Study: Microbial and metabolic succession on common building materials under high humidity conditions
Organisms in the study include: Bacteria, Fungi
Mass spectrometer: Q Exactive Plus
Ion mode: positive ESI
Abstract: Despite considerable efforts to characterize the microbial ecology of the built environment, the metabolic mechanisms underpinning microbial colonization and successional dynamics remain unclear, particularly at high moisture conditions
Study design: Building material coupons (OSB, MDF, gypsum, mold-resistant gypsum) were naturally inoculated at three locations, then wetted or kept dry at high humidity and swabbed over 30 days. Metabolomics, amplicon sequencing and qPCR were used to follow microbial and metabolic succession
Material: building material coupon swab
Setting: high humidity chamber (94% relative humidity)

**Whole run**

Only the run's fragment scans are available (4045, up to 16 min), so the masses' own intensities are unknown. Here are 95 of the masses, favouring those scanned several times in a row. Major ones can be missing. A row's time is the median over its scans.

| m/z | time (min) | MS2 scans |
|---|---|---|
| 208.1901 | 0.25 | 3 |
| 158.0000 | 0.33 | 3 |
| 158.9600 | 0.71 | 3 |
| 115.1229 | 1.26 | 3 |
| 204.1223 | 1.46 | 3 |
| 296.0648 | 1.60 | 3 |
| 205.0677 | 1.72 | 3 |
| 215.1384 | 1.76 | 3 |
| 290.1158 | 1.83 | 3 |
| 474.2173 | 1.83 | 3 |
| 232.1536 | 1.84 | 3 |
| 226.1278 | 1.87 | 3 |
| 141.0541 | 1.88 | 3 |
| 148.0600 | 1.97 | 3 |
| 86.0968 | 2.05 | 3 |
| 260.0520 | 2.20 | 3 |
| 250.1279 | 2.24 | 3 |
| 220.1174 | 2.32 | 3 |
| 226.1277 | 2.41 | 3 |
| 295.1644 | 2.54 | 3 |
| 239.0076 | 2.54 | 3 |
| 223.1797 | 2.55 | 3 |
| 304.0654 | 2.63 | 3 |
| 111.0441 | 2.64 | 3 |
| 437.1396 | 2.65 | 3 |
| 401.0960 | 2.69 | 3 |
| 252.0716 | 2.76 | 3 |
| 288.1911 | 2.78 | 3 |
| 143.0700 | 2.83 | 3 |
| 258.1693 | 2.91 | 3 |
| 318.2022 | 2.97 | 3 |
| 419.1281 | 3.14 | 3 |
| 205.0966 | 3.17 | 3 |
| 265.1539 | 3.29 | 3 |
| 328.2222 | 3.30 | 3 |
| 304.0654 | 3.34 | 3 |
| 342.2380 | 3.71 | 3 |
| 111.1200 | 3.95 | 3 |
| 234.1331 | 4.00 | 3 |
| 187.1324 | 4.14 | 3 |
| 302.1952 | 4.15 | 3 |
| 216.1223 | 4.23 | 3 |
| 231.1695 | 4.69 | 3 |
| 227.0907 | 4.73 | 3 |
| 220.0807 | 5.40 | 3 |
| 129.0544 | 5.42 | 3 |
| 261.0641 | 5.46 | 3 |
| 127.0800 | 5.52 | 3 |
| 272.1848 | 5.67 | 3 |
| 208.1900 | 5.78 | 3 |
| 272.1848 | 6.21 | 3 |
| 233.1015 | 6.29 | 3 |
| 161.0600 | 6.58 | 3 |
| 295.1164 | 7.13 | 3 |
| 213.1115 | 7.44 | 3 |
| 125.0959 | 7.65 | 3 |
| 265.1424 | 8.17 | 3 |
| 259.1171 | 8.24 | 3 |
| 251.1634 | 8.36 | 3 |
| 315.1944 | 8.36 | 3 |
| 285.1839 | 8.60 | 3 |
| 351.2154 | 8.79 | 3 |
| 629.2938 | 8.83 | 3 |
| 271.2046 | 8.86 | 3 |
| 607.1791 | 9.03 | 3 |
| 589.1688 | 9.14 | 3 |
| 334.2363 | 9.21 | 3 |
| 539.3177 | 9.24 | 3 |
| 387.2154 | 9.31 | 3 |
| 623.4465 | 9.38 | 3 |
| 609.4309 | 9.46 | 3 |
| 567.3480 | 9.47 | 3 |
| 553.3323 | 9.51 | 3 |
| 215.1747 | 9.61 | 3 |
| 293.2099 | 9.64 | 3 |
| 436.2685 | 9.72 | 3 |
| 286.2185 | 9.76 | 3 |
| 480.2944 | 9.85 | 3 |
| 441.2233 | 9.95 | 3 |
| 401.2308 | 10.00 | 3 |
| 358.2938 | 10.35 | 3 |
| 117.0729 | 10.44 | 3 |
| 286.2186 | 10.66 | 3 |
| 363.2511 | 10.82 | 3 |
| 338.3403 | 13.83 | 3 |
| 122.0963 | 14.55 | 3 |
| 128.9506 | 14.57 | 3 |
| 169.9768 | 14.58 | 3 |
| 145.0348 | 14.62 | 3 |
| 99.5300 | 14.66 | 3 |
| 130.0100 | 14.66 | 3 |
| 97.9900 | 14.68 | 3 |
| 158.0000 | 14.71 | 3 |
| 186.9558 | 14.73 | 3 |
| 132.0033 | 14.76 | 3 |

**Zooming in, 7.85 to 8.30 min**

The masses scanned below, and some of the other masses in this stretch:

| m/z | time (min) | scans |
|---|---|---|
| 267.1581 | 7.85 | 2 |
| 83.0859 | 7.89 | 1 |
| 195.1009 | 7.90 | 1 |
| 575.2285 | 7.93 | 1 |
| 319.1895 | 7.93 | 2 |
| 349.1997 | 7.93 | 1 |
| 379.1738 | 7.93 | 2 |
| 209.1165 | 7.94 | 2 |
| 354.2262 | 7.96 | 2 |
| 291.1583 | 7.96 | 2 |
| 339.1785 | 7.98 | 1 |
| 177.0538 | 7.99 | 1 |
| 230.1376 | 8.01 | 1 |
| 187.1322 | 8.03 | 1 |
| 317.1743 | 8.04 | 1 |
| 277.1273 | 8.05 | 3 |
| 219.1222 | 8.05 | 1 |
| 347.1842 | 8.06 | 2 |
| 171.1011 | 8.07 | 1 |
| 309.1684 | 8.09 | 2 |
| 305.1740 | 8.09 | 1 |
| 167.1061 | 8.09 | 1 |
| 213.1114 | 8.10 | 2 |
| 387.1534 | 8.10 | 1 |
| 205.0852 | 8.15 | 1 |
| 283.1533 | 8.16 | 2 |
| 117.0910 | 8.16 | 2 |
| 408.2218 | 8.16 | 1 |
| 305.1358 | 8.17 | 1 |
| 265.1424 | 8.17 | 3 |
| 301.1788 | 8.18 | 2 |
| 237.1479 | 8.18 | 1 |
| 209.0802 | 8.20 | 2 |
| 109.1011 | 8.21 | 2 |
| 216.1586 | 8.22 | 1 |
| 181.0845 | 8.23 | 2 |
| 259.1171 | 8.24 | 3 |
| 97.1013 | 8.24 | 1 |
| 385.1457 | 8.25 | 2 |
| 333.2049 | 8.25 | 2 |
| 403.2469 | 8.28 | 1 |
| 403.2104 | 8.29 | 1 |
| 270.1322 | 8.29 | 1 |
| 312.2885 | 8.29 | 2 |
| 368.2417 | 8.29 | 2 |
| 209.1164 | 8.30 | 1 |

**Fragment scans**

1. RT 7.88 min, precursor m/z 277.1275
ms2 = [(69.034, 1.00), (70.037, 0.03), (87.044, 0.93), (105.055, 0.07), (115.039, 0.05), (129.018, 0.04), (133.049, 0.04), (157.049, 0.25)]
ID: [M+H]+ of C12H20O7, probably 3R-[3R-(3R-Hydroxybutyryloxy)-butyryloxy)buteric acid, CC(O)CC(=O)OC(C)CC(=O)OC(C)CC(=O)O. Estimated probability 0.73. Class: Carboxylic acids and derivatives.
Structure candidates for C12H20O7 [M+H]+, most likely first:
- 3R-[3R-(3R-Hydroxybutyryloxy)-butyryloxy)buteric acid, CC(O)CC(=O)OC(C)CC(=O)OC(C)CC(=O)O 73%
- other 27%
Peaks:
- 157.049: C7H9O4+
- 133.049: C5H9O4+ from *C(=O)OC(C)CC(=O)O
- 129.018: C5H5O4+
- 115.039: C5H7O3+
- 105.055: C4H9O3+
- 87.044: C4H7O2+
- 69.034: C4H5O+

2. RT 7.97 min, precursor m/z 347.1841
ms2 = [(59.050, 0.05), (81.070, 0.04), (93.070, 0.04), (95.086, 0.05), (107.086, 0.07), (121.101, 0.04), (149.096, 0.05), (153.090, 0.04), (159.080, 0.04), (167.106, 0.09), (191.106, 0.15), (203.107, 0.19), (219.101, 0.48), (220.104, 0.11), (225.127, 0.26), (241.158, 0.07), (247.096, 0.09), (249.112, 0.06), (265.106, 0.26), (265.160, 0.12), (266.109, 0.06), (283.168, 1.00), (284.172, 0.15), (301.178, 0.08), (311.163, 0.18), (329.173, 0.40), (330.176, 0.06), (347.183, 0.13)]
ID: Ion formula C20H27O5+; adduct and structure open. Estimated probability 1.00.
Structure candidates for C20H26O5 [M+H]+, most likely first:
- CC(CO)c1ccc2c(c1)C(=O)CC1C(C)(C(=O)O)CCC(O)C21C 11%
- CC(O)(CO)c1ccc2c(c1)C(=O)CC1C(C)(C(=O)O)CCCC21C 4%
- other 85%
Peaks:
- 347.183: C20H27O5+ (precursor)
- 311.163: C20H23O3+ (loss of 2 H2O)
- 283.168: C19H23O2+ (loss of CH2O2 + H2O)
- 265.160: C19H21O+
- 265.106: C14H17O5+ (loss of C6H10)
- 249.112: C14H17O4+ (loss of C6H10O)
- 247.096: C14H15O4+
- 241.158: C17H21O+
- 225.127: C16H17O+
- 219.101: C13H15O3+
- 203.107: C13H15O2+
- 191.106: C12H15O2+
- 167.106: C10H15O2+
- 159.080: C11H11O+
- 149.096: C10H13O+
- 121.101: C9H13+
- 107.086: C8H11+
- 95.086: C7H11+
- 93.070: C7H9+
- 59.050: C3H7O+

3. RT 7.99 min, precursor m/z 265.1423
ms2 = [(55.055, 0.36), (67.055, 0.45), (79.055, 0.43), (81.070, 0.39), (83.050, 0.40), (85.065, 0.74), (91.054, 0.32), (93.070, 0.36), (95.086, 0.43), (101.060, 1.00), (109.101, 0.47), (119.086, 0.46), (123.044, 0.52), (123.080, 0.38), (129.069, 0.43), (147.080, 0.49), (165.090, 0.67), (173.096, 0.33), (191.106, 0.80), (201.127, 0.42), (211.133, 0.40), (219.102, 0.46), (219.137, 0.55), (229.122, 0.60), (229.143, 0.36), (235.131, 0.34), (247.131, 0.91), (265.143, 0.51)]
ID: Ion C15H21O4+, likely [M+H]+ of C15H20O4; structure open. Estimated probability 0.84.
Structure candidates for C15H20O4 [M+H]+, most likely first:
- C=C1C(=O)OCC1CC=C(C)CC1CC(C)C(=O)O1 35%
- other 65%
Peaks:
- 265.143: C15H21O4+ (precursor)
- 229.122: C15H17O2+ (loss of 2 H2O)
- 219.137: C14H19O2+ (loss of CH2O2)
- 219.102: C13H15O3+ (loss of C2H6O)
- 211.133: C12H19O3+ (loss of C3H2O)
- 201.127: C14H17O+ (loss of CH2O2 + H2O)
- 191.106: C12H15O2+ (loss of C3H6O2)
- 173.096: C12H13O+ (loss of C3H8O3)
- 165.090: C10H13O2+
- 147.080: C10H11O+
- 129.069: C10H9+
- 123.080: C8H11O+
- 123.044: C7H7O2+
- 119.086: C9H11+
- 109.101: C8H13+
- 101.060: C5H9O2+
- 95.086: C7H11+
- 93.070: C7H9+
- 91.054: C7H7+
- 85.065: C5H9O+
- 83.050: C5H7O+
- 81.070: C6H9+
- 79.055: C6H7+
- 67.055: C5H7+
- 55.055: C4H7+

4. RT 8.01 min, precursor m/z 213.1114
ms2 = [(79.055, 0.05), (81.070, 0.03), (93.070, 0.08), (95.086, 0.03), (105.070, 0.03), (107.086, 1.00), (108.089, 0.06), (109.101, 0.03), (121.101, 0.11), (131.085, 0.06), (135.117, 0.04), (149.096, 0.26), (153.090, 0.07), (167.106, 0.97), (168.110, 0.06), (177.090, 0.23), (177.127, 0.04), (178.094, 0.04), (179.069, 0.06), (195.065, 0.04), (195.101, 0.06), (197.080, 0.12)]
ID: Ion formula C11H17O4+; adduct and structure open. Estimated probability 1.00.
Peaks:
- 197.080: C10H13O4+ (loss of CH4)
- 195.101: C11H15O3+ (loss of H2O)
- 179.069: C10H11O3+
- 177.090: C11H13O2+ (loss of 2 H2O)
- 167.106: C10H15O2+ (loss of CH2O2)
- 153.090: C9H13O2+ (loss of C2H4O2)
- 149.096: C10H13O+ (loss of CH2O2 + H2O)
- 131.085: C10H11+
- 121.101: C9H13+ (loss of C2H4O4)
- 107.086: C8H11+
- 93.070: C7H9+
- 79.055: C6H7+

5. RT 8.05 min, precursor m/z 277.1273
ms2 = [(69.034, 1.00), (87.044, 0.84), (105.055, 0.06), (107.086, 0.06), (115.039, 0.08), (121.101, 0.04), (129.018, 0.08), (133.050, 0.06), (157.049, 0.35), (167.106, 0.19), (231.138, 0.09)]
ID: [M+H]+ of C12H20O7, probably Triethyl citrate, CCOC(=O)CC(O)(CC(=O)OCC)C(=O)OCC. Estimated probability 0.80. Class: Carboxylic acids and derivatives.
Structure candidates for C12H20O7 [M+H]+, most likely first:
- Triethyl citrate, CCOC(=O)CC(O)(CC(=O)OCC)C(=O)OCC 80%
- 3R-[3R-(3R-Hydroxybutyryloxy)-butyryloxy)buteric acid, CC(O)CC(=O)OC(C)CC(=O)OC(C)CC(=O)O 6%
- other 14%
Peaks:
- 167.106: C10H15O2+
- 157.049: C7H9O4+
- 133.050: C5H9O4+
- 129.018: C5H5O4+
- 115.039: C5H7O3+
- 107.086: C8H11+
- 105.055: C4H9O3+
- 87.044: C4H7O2+ from *CC(=O)OCC
- 69.034: C4H5O+

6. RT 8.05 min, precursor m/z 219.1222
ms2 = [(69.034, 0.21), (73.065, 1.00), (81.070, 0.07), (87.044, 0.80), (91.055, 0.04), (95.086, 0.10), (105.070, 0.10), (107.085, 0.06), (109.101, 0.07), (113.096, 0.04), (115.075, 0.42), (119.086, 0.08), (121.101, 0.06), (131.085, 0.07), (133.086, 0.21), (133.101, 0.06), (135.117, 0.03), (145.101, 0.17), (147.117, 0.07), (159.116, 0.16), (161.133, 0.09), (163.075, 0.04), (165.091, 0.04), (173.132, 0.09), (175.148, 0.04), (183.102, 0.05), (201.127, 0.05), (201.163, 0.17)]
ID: Ion C10H19O5+, likely [M+H]+ of C10H18O5; structure open. Estimated probability 0.97.
Structure candidates for C10H18O5 [M+H]+, most likely first:
- 3-(3-hydroxyhexanoyloxy)butanoic acid, CCCC(O)CC(=O)OC(C)CC(=O)O 15%
- 3-(3-hydroxybutanoyloxy)hexanoic acid, CCCC(CC(=O)O)OC(=O)CC(C)O 3%
- other 82%
Peaks:
- 183.102: C10H15O3+ (loss of 2 H2O)
- 165.091: C10H13O2+ (loss of 3 H2O)
- 133.086: C6H13O3+ (loss of C4H6O2)
- 121.101: C9H13+
- 119.086: C9H11+
- 115.075: C6H11O2+
- 113.096: C7H13O+
- 109.101: C8H13+
- 107.085: C8H11+
- 105.070: C8H9+
- 95.086: C7H11+
- 87.044: C4H7O2+
- 81.070: C6H9+
- 73.065: C4H9O+
- 69.034: C4H5O+

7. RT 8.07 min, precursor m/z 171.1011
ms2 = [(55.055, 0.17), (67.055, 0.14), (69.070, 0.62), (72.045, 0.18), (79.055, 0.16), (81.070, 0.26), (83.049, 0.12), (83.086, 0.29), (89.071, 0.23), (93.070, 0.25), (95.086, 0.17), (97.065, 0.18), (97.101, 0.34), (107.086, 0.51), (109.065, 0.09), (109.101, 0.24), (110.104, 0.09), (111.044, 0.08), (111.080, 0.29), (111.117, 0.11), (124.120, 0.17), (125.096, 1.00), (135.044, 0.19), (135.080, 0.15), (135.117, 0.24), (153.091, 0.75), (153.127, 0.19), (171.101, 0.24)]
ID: Ion C9H15O3+, likely [M+H]+ of C9H14O3; structure open. Estimated probability 0.93.
Structure candidates for C9H14O3 [M+H]+, most likely first:
- 4-hydroxybut-2-enyl 2-methylbut-2-enoate, CC=C(C)C(=O)OCC=CCO 18%
- [(Z)-hex-2-enyl] 2-oxopropanoate, CCCC=CCOC(=O)C(C)=O 4%
- other 78%
Peaks:
- 171.101: C9H15O3+ (precursor)
- 153.091: C9H13O2+ (loss of H2O)
- 135.080: C9H11O+ (loss of 2 H2O)
- 125.096: C8H13O+ (loss of CH2O2)
- 111.080: C7H11O+ (loss of C2H4O2)
- 111.044: C6H7O2+ (loss of C3H8O)
- 109.101: C8H13+ (loss of CH2O3)
- 109.065: C7H9O+ (loss of C2H6O2)
- 107.086: C8H11+ (loss of CH2O2 + H2O)
- 97.101: C7H13+ (loss of C2H2O3)
- 97.065: C6H9O+ (loss of C3H6O2)
- 95.086: C7H11+ (loss of C2H4O3)
- 93.070: C7H9+ (loss of C2H6O3)
- 83.086: C6H11+ (loss of C3H4O3)
- 83.049: C5H7O+ (loss of C4H8O2)
- 81.070: C6H9+ (loss of C3H6O3)
- 79.055: C6H7+ (loss of C3H8O3)
- 69.070: C5H9+
- 67.055: C5H7+
- 55.055: C4H7+

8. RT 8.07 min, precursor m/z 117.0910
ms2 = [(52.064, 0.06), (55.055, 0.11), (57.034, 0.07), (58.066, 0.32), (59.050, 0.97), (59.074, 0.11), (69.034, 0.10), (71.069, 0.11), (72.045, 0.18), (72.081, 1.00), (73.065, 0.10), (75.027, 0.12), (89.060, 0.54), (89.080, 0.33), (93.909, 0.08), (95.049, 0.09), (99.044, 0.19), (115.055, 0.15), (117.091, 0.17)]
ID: Ion formula probably C6H13O2+.

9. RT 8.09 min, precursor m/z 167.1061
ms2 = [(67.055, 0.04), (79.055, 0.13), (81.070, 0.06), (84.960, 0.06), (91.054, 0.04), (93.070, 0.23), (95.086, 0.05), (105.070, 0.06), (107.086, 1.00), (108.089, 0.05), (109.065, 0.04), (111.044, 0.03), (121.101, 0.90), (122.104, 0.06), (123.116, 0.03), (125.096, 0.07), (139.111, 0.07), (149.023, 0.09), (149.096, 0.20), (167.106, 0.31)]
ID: Ion formula C10H15O2+; adduct and structure open. Estimated probability 1.00.
Peaks:
- 167.106: C10H15O2+ (precursor)
- 149.096: C10H13O+ (loss of H2O)
- 139.111: C9H15O+ (loss of CO)
- 125.096: C8H13O+ (loss of C2H2O)
- 121.101: C9H13+ (loss of CH2O2)
- 107.086: C8H11+ (loss of C2H4O2)
- 105.070: C8H9+ (loss of C2H6O2)
- 95.086: C7H11+ (loss of C3H4O2)
- 93.070: C7H9+ (loss of C3H6O2)
- 81.070: C6H9+ (loss of C4H6O2)
- 79.055: C6H7+ (loss of C4H8O2)

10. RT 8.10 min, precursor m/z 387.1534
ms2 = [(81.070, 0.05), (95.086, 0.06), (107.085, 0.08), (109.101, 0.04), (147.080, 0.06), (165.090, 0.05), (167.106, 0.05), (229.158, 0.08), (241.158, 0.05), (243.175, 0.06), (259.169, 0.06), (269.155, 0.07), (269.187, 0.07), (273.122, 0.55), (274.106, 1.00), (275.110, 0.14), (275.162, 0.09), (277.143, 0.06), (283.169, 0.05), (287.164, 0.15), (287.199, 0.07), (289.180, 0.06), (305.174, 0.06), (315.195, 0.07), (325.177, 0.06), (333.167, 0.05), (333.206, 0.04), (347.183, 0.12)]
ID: Fragments with one fitting formula: 107.085 C8H11+, 95.086 C7H11+.

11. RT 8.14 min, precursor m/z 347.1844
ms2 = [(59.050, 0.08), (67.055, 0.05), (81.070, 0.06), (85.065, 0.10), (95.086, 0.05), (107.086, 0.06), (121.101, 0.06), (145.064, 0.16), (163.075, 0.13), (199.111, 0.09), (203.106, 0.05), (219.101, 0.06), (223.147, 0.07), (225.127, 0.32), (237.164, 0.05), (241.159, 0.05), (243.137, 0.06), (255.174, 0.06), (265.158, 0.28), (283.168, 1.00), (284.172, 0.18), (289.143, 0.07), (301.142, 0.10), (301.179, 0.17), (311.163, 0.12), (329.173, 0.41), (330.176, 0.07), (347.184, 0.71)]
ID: Ion formula C20H27O5+; adduct and structure open. Estimated probability 1.00.
Structure candidates for C20H26O5 [M+H]+, most likely first:
- CC(CO)c1ccc2c(c1)C(=O)CC1C(C)(C(=O)O)CCC(O)C21C 11%
- CC(O)(CO)c1ccc2c(c1)C(=O)CC1C(C)(C(=O)O)CCCC21C 4%
- other 85%
Peaks:
- 347.184: C20H27O5+ (precursor)
- 311.163: C20H23O3+ (loss of 2 H2O)
- 301.179: C19H25O3+ (loss of CH2O2)
- 301.142: C18H21O4+ (loss of C2H6O)
- 289.143: C17H21O4+ (loss of C3H6O)
- 283.168: C19H23O2+ (loss of CH2O2 + H2O)
- 265.158: C19H21O+
- 255.174: C18H23O+ (loss of C2H4O4)
- 243.137: C16H19O2+
- 241.159: C17H21O+
- 237.164: C18H21+
- 225.127: C16H17O+
- 223.147: C17H19+
- 219.101: C13H15O3+
- 199.111: C14H15O+
- 163.075: C10H11O2+
- 145.064: C10H9O+
- 121.101: C9H13+
- 107.086: C8H11+
- 95.086: C7H11+
- 85.065: C5H9O+
- 81.070: C6H9+
- 67.055: C5H7+
- 59.050: C3H7O+

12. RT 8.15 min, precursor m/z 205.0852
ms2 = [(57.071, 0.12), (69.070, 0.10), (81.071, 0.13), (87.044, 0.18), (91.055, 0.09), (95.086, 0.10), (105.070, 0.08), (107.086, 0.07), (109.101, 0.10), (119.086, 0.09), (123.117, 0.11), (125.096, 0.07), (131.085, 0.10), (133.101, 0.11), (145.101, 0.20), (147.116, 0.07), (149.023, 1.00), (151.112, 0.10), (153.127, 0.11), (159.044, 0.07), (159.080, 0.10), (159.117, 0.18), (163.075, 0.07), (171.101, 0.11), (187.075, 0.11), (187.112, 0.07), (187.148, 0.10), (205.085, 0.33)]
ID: Ion formula C12H13O3+; adduct and structure open. Estimated probability 1.00.
Peaks:
- 205.085: C12H13O3+ (precursor)
- 187.075: C12H11O2+ (loss of H2O)
- 163.075: C10H11O2+ (loss of C2H2O)
- 159.080: C11H11O+ (loss of CH2O2)
- 159.044: C10H7O2+ (loss of C2H6O)
- 149.023: C8H5O3+ (loss of C4H8)
- 133.101: C10H13+ (loss of C2O3)
- 131.085: C10H11+ (loss of C2H2O3)
- 119.086: C9H11+ (loss of C3H2O3)
- 107.086: C8H11+ (loss of C4H2O3)
- 105.070: C8H9+
- 91.055: C7H7+
- 87.044: C4H7O2+
- 81.071: C6H9+
- 69.070: C5H9+
- 57.071: C4H9+

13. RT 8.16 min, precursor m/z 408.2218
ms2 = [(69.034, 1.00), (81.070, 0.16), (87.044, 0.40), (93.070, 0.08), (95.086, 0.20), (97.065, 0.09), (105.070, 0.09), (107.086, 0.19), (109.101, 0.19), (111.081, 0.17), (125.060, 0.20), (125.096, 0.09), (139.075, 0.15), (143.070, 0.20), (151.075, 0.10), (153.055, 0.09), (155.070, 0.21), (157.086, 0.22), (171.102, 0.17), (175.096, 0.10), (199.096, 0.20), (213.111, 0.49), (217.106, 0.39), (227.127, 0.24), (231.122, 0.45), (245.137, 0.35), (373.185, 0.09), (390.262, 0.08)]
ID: Ion C18H34NO9+, likely [M+NH4]+ of C18H30O9; structure open. Estimated probability 0.90.
Peaks:
- 373.185: C18H29O8+ (loss of H2O + NH3)
- 227.127: C12H19O4+
- 217.106: C10H17O5+
- 199.096: C10H15O4+
- 175.096: C8H15O4+
- 171.102: C9H15O3+
- 157.086: C8H13O3+
- 155.070: C8H11O3+
- 153.055: C8H9O3+
- 151.075: C9H11O2+
- 143.070: C7H11O3+
- 139.075: C8H11O2+
- 125.096: C8H13O+
- 125.060: C7H9O2+
- 111.081: C7H11O+
- 109.101: C8H13+
- 107.086: C8H11+
- 105.070: C8H9+
- 97.065: C6H9O+
- 95.086: C7H11+
- 93.070: C7H9+
- 87.044: C4H7O2+
- 81.070: C6H9+
- 69.034: C4H5O+

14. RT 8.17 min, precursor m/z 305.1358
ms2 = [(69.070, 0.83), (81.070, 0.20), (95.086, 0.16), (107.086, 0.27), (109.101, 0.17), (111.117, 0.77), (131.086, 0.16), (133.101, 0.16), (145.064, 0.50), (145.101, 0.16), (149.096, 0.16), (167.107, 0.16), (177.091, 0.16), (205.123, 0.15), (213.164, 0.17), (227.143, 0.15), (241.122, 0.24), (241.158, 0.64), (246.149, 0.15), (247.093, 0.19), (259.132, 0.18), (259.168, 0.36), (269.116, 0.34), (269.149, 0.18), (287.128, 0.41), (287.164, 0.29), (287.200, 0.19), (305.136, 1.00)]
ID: Ion formula probably C15H22NaO5+. Estimated probability 0.69.
Peaks:
- 305.136: C15H22NaO5+ (precursor)
- 247.093: C12H16NaO4+ (loss of C3H6O)
- 205.123: C13H17O2+
- 177.091: C11H13O2+
- 167.107: C10H15O2+
- 149.096: C10H13O+
- 145.101: C11H13+
- 145.064: C10H9O+
- 133.101: C10H13+
- 131.086: C10H11+
- 111.117: C8H15+
- 109.101: C8H13+
- 107.086: C8H11+
- 95.086: C7H11+
- 81.070: C6H9+
- 69.070: C5H9+

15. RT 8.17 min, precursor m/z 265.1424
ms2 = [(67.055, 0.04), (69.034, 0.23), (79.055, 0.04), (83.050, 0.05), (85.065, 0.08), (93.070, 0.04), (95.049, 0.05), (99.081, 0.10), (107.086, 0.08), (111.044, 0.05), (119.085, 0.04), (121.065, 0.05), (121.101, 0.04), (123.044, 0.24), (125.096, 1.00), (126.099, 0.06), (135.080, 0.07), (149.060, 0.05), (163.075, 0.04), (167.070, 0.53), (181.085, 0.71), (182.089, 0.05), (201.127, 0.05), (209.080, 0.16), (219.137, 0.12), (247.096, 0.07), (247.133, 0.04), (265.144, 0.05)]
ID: Ion formula C15H21O4+; adduct and structure open. Estimated probability 1.00.
Peaks:
- 265.144: C15H21O4+ (precursor)
- 247.133: C15H19O3+ (loss of H2O)
- 219.137: C14H19O2+ (loss of CH2O2)
- 209.080: C11H13O4+ (loss of C4H8)
- 201.127: C14H17O+ (loss of CH2O2 + H2O)
- 181.085: C10H13O3+ (loss of C5H8O)
- 167.070: C9H11O3+ (loss of C6H10O)
- 149.060: C9H9O2+
- 135.080: C9H11O+
- 125.096: C8H13O+
- 123.044: C7H7O2+
- 121.065: C8H9O+
- 111.044: C6H7O2+
- 107.086: C8H11+
- 99.081: C6H11O+
- 95.049: C6H7O+
- 85.065: C5H9O+
- 83.050: C5H7O+
- 69.034: C4H5O+
- 67.055: C5H7+

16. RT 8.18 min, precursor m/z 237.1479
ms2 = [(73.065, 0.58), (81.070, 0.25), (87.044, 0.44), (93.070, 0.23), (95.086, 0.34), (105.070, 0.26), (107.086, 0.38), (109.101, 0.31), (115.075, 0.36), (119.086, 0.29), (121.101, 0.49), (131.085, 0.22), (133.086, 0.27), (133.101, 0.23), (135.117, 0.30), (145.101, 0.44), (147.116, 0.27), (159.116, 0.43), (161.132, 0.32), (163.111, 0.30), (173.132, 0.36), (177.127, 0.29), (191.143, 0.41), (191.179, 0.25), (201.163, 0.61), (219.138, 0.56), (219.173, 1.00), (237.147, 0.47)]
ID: Ion formula C14H21O3+; adduct and structure open. Estimated probability 1.00.
Peaks:
- 237.147: C14H21O3+ (precursor)
- 219.138: C14H19O2+ (loss of H2O)
- 191.143: C13H19O+ (loss of CH2O2)
- 177.127: C12H17O+ (loss of C2H4O2)
- 173.132: C13H17+ (loss of CH2O2 + H2O)
- 163.111: C11H15O+ (loss of C3H6O2)
- 161.132: C12H17+ (loss of C2H4O3)
- 159.116: C12H15+ (loss of C2H6O3)
- 147.116: C11H15+ (loss of C3H6O3)
- 145.101: C11H13+ (loss of C3H8O3)
- 135.117: C10H15+
- 133.101: C10H13+
- 131.085: C10H11+
- 121.101: C9H13+
- 119.086: C9H11+
- 115.075: C6H11O2+
- 109.101: C8H13+
- 107.086: C8H11+
- 105.070: C8H9+
- 95.086: C7H11+
- 93.070: C7H9+
- 87.044: C4H7O2+
- 81.070: C6H9+
- 73.065: C4H9O+

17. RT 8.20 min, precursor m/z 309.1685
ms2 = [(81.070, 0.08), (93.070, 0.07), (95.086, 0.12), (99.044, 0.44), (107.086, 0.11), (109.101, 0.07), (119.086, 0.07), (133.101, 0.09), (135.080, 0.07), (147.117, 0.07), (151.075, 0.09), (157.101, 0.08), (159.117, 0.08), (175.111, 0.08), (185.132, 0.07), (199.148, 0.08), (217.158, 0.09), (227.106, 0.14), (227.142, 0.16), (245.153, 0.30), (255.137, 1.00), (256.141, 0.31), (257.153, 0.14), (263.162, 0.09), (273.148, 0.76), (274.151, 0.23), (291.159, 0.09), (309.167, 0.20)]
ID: Ion formula C17H25O5+; adduct and structure open. Estimated probability 1.00.
Peaks:
- 309.167: C17H25O5+ (precursor)
- 291.159: C17H23O4+ (loss of H2O)
- 273.148: C17H21O3+ (loss of 2 H2O)
- 255.137: C17H19O2+ (loss of 3 H2O)
- 245.153: C16H21O2+ (loss of CH2O2 + H2O)
- 227.106: C15H15O2+
- 217.158: C15H21O+ (loss of C2H4O4)
- 199.148: C15H19+
- 185.132: C14H17+
- 175.111: C12H15O+
- 159.117: C12H15+
- 157.101: C12H13+
- 151.075: C9H11O2+
- 147.117: C11H15+
- 135.080: C9H11O+
- 133.101: C10H13+
- 119.086: C9H11+
- 109.101: C8H13+
- 107.086: C8H11+
- 99.044: C5H7O2+
- 95.086: C7H11+
- 93.070: C7H9+
- 81.070: C6H9+

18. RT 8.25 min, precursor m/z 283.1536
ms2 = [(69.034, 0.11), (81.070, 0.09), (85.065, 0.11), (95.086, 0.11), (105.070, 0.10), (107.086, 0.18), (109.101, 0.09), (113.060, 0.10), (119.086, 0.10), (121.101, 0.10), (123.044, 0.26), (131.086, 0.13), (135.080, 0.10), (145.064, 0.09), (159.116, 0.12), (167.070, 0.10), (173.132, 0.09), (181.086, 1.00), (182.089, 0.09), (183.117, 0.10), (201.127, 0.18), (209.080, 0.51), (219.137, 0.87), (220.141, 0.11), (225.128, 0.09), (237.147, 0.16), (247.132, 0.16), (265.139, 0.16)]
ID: Ion C15H23O5+, likely [M+H]+ of C15H22O5; structure open. Estimated probability 1.00.
Structure candidates for C15H22O5 [M+H]+, most likely first:
- artemisinin, CC1CCC2C(C)C(=O)OC3OC4(C)CCC1C32OO4 17%
- CC1CCC2C(C)C(=O)OC3OC(C)C4CC1C32OO4 11%
- CCC1C(=O)OC2OC3(C)CCC4CCCC1C42OO3 9%
- CC1CCC2C(C)C(=O)OC3OC4CC1C32OC4(C)O 7%
- 3,4-dimethyl-5-carboxyethyl-2-furanhexanoic acid, Cc1c(CCCCCC(=O)O)oc(CCC(=O)O)c1C 6%
- other 50%
Peaks:
- 219.137: C14H19O2+ (loss of CH2O2 + H2O)
- 209.080: C11H13O4+ (loss of C4H10O)
- 201.127: C14H17O+
- 183.117: C14H15+
- 181.086: C10H13O3+
- 173.132: C13H17+
- 167.070: C9H11O3+
- 159.116: C12H15+
- 145.064: C10H9O+
- 135.080: C9H11O+
- 131.086: C10H11+
- 123.044: C7H7O2+
- 121.101: C9H13+
- 119.086: C9H11+
- 113.060: C6H9O2+
- 109.101: C8H13+
- 107.086: C8H11+
- 105.070: C8H9+
- 95.086: C7H11+
- 85.065: C5H9O+
- 81.070: C6H9+
- 69.034: C4H5O+

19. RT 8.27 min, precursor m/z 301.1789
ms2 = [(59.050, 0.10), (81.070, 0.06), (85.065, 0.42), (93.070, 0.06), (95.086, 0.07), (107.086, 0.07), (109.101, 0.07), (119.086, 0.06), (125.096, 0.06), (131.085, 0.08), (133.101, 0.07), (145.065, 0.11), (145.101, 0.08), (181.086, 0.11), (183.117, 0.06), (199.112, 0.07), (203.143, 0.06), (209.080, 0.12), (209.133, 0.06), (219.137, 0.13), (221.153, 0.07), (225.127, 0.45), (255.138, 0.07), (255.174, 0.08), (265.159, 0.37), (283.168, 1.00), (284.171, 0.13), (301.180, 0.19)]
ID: Ion formula C19H25O3+; adduct and structure open. Estimated probability 1.00.
Peaks:
- 301.180: C19H25O3+ (precursor)
- 283.168: C19H23O2+ (loss of H2O)
- 265.159: C19H21O+ (loss of 2 H2O)
- 255.174: C18H23O+ (loss of CH2O2)
- 255.138: C17H19O2+ (loss of C2H6O)
- 225.127: C16H17O+ (loss of C3H8O2)
- 221.153: C14H21O2+ (loss of C5H4O)
- 219.137: C14H19O2+ (loss of C5H6O)
- 209.133: C16H17+ (loss of C3H8O3)
- 203.143: C14H19O+ (loss of C5H6O2)
- 199.112: C14H15O+
- 183.117: C14H15+
- 181.086: C10H13O3+
- 145.101: C11H13+
- 145.065: C10H9O+
- 133.101: C10H13+
- 131.085: C10H11+
- 125.096: C8H13O+
- 119.086: C9H11+
- 109.101: C8H13+
- 107.086: C8H11+
- 95.086: C7H11+
- 93.070: C7H9+
- 85.065: C5H9O+
- 81.070: C6H9+
- 59.050: C3H7O+

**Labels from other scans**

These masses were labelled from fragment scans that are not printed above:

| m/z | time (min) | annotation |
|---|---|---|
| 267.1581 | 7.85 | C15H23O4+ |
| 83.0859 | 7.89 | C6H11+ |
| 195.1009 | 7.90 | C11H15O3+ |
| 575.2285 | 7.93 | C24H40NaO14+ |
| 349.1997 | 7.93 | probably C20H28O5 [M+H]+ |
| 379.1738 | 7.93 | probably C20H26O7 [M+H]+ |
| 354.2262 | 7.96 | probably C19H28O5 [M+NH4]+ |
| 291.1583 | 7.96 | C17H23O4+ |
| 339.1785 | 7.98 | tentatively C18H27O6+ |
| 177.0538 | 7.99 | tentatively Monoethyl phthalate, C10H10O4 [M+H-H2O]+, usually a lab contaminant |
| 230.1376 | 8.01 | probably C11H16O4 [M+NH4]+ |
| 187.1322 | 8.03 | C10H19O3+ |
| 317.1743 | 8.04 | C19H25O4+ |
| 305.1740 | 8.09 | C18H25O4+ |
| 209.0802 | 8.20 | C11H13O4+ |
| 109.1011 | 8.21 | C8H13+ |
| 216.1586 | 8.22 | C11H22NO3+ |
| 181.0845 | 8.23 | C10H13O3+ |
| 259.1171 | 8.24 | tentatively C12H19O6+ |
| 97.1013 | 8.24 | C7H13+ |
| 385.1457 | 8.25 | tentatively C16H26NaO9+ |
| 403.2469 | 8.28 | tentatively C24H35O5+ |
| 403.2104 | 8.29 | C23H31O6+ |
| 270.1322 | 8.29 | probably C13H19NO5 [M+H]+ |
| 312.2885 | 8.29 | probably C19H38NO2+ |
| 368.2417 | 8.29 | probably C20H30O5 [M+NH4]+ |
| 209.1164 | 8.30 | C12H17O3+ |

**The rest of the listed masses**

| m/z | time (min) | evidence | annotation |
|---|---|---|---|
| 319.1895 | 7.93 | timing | probably [M+H-H2O]+ of the molecule that gives 354.2262 (C19H28O5) |
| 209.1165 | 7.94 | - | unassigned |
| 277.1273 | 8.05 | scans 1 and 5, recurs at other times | likely 3R-[3R-(3R-Hydroxybutyryloxy)-butyryloxy)buteric acid, C12H20O7 [M+H]+ (perhaps background, or a peak's tail) |
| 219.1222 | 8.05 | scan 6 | probably C10H18O5 [M+H]+ |
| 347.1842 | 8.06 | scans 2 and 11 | C20H27O5+ |
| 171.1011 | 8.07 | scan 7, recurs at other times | probably C9H14O3 [M+H]+ (perhaps background, or a peak's tail) |
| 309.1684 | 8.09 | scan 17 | C17H25O5+ |
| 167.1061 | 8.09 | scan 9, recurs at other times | C10H15O2+ (perhaps background, or a peak's tail) |
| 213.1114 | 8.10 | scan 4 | C11H17O4+ |
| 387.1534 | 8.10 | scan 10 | unassigned |
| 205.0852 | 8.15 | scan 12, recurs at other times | C12H13O3+ (perhaps background, or a peak's tail) |
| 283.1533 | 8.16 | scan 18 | probably C15H22O5 [M+H]+ |
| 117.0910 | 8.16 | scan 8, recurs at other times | tentatively C6H13O2+ (perhaps background, or a peak's tail) |
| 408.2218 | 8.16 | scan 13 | probably C18H30O9 [M+NH4]+ |
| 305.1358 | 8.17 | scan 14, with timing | probably [M+Na]+ of the molecule that gives 283.1533 (C15H22O5) |
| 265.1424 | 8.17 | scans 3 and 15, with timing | probably [M+H-H2O]+ of the molecule that gives 283.1533 (C15H22O5) |
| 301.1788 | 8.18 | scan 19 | C19H25O3+ |
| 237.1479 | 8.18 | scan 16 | C14H21O3+ |
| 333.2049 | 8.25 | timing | probably [M+H-H2O]+ of the molecule that gives 368.2417 (C20H30O5) |

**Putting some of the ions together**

- At 7.96 min, 2 masses probably come from one molecule, C19H28O5: 354.2262 [M+NH4]+ and 319.1895 [M+H-H2O]+.
- At 8.16 min, 3 masses probably come from one molecule, C15H22O5: 283.1533 [M+H]+, 305.1358 [M+Na]+ and 265.1424 [M+H-H2O]+.
- At 8.29 min, 2 masses probably come from one molecule, C20H30O5: 368.2417 [M+NH4]+ and 333.2049 [M+H-H2O]+.